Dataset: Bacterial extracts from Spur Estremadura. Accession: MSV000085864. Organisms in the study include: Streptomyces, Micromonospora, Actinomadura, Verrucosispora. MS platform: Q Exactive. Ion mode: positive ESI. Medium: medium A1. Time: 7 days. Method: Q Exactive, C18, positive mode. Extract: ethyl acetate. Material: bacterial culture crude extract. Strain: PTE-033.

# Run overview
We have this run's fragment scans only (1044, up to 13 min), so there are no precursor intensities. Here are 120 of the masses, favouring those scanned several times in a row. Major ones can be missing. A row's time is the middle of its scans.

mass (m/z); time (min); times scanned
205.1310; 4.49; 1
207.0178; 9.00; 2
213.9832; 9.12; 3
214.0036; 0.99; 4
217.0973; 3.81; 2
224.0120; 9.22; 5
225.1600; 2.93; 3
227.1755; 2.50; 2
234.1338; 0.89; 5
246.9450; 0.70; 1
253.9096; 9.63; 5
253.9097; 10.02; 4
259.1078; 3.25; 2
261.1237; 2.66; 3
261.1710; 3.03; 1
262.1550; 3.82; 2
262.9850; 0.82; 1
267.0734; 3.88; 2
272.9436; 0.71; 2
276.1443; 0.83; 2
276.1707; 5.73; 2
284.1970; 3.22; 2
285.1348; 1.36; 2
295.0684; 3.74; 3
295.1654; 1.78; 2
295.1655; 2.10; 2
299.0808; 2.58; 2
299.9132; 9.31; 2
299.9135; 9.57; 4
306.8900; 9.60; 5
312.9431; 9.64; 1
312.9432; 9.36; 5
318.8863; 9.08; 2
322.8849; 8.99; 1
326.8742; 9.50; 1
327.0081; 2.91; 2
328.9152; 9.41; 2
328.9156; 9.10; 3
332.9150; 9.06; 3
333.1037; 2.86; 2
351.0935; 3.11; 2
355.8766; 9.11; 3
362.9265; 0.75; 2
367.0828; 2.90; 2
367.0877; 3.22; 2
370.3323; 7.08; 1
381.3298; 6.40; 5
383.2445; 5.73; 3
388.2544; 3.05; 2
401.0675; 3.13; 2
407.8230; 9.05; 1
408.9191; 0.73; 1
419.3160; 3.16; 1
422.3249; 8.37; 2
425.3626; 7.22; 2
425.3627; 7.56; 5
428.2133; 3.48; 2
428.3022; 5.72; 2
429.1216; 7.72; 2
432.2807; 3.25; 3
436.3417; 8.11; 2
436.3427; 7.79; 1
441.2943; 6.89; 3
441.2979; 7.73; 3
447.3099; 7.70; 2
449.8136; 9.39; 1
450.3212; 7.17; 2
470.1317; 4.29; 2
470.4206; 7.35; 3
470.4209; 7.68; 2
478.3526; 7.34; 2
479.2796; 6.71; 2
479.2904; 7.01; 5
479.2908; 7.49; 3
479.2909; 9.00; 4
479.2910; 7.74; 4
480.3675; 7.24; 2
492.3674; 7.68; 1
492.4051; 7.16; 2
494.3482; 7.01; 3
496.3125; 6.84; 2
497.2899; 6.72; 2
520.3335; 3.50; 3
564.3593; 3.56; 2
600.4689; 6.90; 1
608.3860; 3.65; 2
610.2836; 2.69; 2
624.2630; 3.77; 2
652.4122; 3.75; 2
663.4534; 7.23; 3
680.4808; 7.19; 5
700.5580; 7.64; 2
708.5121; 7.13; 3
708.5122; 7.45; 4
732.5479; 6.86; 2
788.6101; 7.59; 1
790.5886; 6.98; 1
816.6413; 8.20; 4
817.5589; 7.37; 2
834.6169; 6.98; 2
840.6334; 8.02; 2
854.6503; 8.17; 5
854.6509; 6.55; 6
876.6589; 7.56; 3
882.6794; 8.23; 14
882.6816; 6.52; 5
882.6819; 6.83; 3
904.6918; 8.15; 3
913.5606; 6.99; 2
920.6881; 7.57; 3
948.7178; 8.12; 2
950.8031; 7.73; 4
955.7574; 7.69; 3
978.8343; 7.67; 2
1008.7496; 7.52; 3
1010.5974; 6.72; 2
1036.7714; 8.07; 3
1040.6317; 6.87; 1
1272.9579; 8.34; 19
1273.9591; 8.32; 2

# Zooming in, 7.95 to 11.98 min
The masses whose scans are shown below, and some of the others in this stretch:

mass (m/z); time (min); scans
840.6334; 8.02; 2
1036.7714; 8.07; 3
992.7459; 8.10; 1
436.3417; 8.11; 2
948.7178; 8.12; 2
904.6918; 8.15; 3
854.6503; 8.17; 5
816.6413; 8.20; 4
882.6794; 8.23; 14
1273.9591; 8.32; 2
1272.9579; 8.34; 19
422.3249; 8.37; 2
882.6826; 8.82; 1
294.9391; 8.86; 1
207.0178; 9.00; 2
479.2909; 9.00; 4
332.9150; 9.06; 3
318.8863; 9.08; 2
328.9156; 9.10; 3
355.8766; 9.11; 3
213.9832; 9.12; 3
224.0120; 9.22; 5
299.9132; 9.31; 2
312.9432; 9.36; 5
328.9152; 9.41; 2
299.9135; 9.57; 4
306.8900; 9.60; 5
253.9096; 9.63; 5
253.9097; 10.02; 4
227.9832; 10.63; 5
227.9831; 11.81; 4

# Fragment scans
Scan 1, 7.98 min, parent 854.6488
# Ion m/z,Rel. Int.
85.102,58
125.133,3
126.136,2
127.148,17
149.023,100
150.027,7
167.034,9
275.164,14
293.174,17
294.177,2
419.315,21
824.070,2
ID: Tentatively Diisononyl phthalate, CC(C)CCCCCCOC(=O)c1ccccc1C(=O)OCCCCCCC(C)C or a related isomer (C26H42O4, [2M+NH4]+). Another ion of the same compound would help confirm this. Estimated probability 0.55.

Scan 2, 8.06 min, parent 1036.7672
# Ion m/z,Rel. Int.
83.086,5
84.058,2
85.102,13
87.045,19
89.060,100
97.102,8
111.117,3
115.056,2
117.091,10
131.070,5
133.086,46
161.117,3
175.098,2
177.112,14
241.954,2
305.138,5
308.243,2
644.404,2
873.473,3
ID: Peaks explained: 133.086 C6H13O3+, 89.060 C4H9O2+, 87.045 C4H7O2+. Ion C52H110NO18+, likely [M+NH4]+ of C52H106O18; structure open. Estimated probability 0.83.
Candidates for C52H106O18 [M+NH4]+, with the chance of each:
- CCCCCCCCCCCCCCCCCCOCCOCCOCCOCCOCCOCCOCCOCCOCCOCCOCCOCCOCCOCCOCCOCCOCCO: 0.48
- not listed: 0.52

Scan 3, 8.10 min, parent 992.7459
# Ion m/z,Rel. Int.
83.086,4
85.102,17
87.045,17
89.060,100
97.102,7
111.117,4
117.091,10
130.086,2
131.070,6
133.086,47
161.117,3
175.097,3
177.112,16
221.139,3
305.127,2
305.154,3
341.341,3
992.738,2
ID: Fragment formulas: 133.086 C6H13O3+, 89.060 C4H9O2+, 85.102 C6H13+. Tentatively CCCCCCCCCCCCCCCCCCOCCOCCOCCOCCOCCOCCOCCOCCOCCOCCOCCOCCOCCOCCOCCOCCO or a related isomer (C50H102O17, [M+NH4]+). Estimated probability 0.53.

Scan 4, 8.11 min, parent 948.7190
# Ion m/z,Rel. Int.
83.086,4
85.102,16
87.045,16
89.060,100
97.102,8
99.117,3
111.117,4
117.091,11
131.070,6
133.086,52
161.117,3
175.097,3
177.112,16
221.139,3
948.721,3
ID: Ion C48H102NO16+, likely [M+NH4]+ of C48H98O16; structure open. Estimated probability 0.89.
Candidates for C48H98O16 [M+NH4]+, with the chance of each:
- CCCCCCCCCCCCCCCCCCOCCOCCOCCOCCOCCOCCOCCOCCOCCOCCOCCOCCOCCOCCOCCO: 0.48
- not listed: 0.52

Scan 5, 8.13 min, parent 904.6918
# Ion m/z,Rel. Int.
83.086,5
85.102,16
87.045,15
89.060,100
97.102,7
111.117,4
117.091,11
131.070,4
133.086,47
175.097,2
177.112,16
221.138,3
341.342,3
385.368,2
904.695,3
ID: Assigned product ions: 133.086 C6H13O3+, 89.060 C4H9O2+, 85.102 C6H13+. Ion C46H98NO15+, likely [M+NH4]+ of C46H94O15; structure open. Estimated probability 0.88. Likely class: Organooxygen compounds.
Candidates for C46H94O15 [M+NH4]+, with the chance of each:
- CCCCCCCCCCCCCCCCCCOCCOCCOCCOCCOCCOCCOCCOCCOCCOCCOCCOCCOCCOCCO: 0.48
- not listed: 0.52

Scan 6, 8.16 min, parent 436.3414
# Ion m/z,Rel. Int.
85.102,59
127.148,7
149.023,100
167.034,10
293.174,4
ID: Elutes with scan 1, and the two masses fit one molecule, C26H42O4, as [2M+NH4]+ there and [M+NH4]+ here. Likely Diisononyl phthalate, CC(C)CCCCCCOC(=O)c1ccccc1C(=O)OCCCCCCC(C)C or a close isomer (C26H42O4, [M+NH4]+). Estimated probability 0.75. Likely class: Benzene and substituted derivatives.

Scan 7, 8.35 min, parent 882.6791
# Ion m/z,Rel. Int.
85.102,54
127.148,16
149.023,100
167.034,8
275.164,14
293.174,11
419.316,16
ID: Tentative composition C54H92NO8+. Another ion of the same compound would help confirm this. Estimated probability 0.73.

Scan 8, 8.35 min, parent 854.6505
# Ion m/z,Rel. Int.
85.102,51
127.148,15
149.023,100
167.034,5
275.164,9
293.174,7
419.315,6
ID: Appears at about the same time as scan 6, and together they fit one molecule, C26H42O4, as [M+NH4]+ there and [2M+NH4]+ here. Tentatively Diisononyl phthalate, CC(C)CCCCCCOC(=O)c1ccccc1C(=O)OCCCCCCC(C)C or a related isomer (C26H42O4, [2M+NH4]+). Another ion of the same compound would help confirm this. Estimated probability 0.52.

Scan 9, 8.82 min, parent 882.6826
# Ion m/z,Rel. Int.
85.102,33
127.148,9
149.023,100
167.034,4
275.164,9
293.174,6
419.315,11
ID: Ion C54H92NO8+, likely [2M+NH4]+ of C27H44O4; structure open. Another ion of the same compound would help confirm this. Estimated probability 0.77.

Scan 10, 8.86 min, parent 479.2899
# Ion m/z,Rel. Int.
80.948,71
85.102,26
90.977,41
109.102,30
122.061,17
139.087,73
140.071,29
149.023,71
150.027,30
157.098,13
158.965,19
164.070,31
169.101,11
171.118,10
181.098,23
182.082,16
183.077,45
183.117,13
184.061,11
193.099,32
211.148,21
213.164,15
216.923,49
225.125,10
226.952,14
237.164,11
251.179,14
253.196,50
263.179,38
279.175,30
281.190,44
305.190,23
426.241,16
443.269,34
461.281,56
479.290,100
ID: Assigned product ions: 461.281 C29H37N2O3+, 253.196 C19H25+, 149.023 C8H5O3+, 139.087 C7H11N2O+. Tentative composition C29H39N2O4+. Estimated probability 0.80.
Candidates for C29H38N2O4 [M+H]+, with the chance of each:
- Ikarugamycin, CCC1C(C)CC2C1C=CC1C3CC=CC(=O)NCCCC4NC(=O)C(=C(O)C=CC3CC12)C4=O: 0.58
- not listed: 0.42

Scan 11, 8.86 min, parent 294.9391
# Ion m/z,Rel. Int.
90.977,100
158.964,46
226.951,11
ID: Reads as salt cluster ion. Estimated probability 0.80.

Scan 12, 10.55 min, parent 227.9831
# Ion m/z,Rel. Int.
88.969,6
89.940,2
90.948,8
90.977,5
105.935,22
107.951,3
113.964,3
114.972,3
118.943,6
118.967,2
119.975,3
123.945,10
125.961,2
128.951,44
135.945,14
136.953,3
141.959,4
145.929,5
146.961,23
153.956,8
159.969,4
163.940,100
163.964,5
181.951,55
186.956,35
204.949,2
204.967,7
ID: Reads as inorganic or metal-containing ion. Estimated probability 0.80.

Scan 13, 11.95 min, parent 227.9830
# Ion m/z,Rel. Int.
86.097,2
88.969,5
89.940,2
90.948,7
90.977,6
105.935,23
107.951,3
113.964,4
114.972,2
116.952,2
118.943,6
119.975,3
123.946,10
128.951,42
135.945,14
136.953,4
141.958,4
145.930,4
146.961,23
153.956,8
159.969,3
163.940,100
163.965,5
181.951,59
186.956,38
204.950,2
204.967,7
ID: Reads as inorganic or metal-containing ion. Estimated probability 0.80.

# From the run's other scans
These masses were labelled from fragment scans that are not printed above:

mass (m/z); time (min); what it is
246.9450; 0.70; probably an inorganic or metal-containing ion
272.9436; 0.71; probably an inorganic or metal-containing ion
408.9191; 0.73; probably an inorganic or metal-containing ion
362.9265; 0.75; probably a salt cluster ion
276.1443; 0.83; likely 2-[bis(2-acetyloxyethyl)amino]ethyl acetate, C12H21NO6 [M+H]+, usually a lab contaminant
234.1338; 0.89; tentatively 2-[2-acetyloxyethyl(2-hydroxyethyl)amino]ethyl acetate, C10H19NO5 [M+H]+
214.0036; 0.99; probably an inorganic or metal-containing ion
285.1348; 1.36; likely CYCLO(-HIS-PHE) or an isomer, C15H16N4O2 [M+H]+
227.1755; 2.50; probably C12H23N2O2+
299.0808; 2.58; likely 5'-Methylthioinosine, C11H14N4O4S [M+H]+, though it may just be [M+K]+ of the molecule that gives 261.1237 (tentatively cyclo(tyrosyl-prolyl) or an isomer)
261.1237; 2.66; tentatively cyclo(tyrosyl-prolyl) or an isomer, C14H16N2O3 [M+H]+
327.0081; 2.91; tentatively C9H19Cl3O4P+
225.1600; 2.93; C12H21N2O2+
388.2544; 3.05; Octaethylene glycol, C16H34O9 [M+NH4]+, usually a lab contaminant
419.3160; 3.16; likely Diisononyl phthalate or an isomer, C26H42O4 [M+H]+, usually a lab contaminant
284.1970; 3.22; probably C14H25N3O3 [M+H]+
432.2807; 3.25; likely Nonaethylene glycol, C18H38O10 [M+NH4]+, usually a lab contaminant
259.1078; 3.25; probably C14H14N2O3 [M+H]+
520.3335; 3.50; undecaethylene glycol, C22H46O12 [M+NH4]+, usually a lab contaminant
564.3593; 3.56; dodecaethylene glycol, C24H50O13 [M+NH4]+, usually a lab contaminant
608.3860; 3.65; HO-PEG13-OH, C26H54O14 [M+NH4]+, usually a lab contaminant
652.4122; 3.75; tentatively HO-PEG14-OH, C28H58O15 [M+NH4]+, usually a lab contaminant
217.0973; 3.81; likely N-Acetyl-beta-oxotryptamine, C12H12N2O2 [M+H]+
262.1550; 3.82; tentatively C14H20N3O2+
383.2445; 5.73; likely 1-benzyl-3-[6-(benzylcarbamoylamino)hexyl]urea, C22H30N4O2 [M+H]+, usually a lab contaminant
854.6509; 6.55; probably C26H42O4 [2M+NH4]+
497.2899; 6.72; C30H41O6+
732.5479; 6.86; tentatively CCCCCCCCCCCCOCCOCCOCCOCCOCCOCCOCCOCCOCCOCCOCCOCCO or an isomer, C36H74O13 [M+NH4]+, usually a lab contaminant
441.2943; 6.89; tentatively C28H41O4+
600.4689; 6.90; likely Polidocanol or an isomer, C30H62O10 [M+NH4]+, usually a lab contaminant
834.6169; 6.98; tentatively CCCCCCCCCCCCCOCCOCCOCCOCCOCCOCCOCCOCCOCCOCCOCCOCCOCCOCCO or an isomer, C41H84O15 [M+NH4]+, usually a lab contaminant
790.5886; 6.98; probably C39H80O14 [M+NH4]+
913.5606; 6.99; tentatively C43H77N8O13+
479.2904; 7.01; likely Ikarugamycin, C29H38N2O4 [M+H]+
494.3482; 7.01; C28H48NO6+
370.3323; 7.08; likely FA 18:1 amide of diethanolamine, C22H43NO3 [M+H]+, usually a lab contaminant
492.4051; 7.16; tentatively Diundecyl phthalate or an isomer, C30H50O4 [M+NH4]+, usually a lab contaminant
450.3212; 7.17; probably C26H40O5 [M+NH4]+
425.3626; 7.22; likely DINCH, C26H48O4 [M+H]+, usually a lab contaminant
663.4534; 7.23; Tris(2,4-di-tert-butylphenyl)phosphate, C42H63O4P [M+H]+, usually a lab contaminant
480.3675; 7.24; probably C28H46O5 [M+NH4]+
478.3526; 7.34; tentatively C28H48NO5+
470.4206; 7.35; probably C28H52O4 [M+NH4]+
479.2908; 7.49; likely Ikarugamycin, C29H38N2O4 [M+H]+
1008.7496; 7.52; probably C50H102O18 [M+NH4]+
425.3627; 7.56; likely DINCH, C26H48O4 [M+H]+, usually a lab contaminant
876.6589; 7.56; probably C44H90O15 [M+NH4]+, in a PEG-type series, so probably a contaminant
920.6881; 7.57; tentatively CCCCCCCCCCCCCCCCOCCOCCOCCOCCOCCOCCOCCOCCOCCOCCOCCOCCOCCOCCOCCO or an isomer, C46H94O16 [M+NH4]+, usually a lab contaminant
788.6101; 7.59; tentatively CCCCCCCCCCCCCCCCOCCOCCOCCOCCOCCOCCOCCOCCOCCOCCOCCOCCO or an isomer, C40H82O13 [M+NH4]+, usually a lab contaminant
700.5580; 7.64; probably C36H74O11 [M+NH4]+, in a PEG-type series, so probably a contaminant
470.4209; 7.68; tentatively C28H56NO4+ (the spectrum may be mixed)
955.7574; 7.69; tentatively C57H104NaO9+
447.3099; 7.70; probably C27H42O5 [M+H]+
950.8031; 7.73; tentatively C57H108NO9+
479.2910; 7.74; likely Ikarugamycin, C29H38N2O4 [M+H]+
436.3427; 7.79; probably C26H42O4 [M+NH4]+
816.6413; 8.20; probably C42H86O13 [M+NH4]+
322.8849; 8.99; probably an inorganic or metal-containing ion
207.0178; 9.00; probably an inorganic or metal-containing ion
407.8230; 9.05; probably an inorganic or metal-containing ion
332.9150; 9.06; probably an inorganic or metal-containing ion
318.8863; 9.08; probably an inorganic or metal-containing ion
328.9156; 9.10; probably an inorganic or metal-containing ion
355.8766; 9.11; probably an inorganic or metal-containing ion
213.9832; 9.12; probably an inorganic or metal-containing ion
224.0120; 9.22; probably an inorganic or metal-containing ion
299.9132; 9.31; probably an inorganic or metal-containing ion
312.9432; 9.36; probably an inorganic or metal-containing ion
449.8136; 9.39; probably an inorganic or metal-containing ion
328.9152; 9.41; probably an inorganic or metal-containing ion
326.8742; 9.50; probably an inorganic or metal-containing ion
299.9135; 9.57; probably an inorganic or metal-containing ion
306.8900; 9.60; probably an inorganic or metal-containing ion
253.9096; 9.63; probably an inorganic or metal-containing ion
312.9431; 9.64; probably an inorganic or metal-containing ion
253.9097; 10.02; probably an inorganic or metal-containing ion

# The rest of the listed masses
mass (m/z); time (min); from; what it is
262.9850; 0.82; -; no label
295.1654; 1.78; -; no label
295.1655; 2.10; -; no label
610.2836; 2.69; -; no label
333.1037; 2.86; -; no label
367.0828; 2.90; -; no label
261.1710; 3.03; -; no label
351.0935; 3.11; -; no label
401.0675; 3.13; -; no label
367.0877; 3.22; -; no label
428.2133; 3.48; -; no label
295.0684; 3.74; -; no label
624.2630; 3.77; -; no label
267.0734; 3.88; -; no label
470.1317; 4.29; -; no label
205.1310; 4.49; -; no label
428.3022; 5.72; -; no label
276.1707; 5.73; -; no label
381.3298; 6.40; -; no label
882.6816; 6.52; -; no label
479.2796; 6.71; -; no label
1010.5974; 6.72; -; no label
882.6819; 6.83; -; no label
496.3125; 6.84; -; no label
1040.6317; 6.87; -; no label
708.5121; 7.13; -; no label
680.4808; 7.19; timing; probably [M+NH4]+ of the molecule that gives 663.4534 (Tris(2,4-di-tert-butylphenyl)phosphate), usually a lab contaminant
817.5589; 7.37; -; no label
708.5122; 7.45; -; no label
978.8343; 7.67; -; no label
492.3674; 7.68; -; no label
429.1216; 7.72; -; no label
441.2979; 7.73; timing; probably [M+Na]+ of the molecule that gives 436.3427 (C26H42O4)
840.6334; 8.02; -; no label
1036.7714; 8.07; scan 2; probably C52H106O18 [M+NH4]+
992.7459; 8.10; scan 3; tentatively CCCCCCCCCCCCCCCCCCOCCOCCOCCOCCOCCOCCOCCOCCOCCOCCOCCOCCOCCOCCOCCOCCO or an isomer, C50H102O17 [M+NH4]+, usually a lab contaminant
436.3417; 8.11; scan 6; likely Diisononyl phthalate or an isomer, C26H42O4 [M+NH4]+, usually a lab contaminant
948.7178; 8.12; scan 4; probably C48H98O16 [M+NH4]+
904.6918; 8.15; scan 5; probably C46H94O15 [M+NH4]+
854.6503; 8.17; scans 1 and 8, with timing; probably [2M+NH4]+ of the molecule that gives 436.3417 (likely Diisononyl phthalate or an isomer), usually a lab contaminant
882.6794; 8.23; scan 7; tentatively C54H92NO8+
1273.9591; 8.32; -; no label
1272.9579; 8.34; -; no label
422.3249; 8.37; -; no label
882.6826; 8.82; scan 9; probably C27H44O4 [2M+NH4]+
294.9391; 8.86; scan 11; probably a salt cluster ion
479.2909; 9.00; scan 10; tentatively C29H39N2O4+
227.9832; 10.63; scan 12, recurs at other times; probably an inorganic or metal-containing ion (perhaps background, or a peak's tail)
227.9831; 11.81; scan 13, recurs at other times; probably an inorganic or metal-containing ion (perhaps background, or a peak's tail)

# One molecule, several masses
- At 7.23 min, 2 masses probably come from one molecule, Tris(2,4-di-tert-butylphenyl)phosphate (C42H63O4P), usually a lab contaminant: 663.4534 [M+H]+ and 680.4808 [M+NH4]+.
- At 7.79 min, 2 masses probably come from one molecule, C26H42O4: 436.3427 [M+NH4]+ and 441.2979 [M+Na]+.
- At 8.11 min, 2 masses probably come from one molecule, likely Diisononyl phthalate or an isomer (C26H42O4), usually a lab contaminant: 436.3417 [M+NH4]+ and 854.6503 [2M+NH4]+.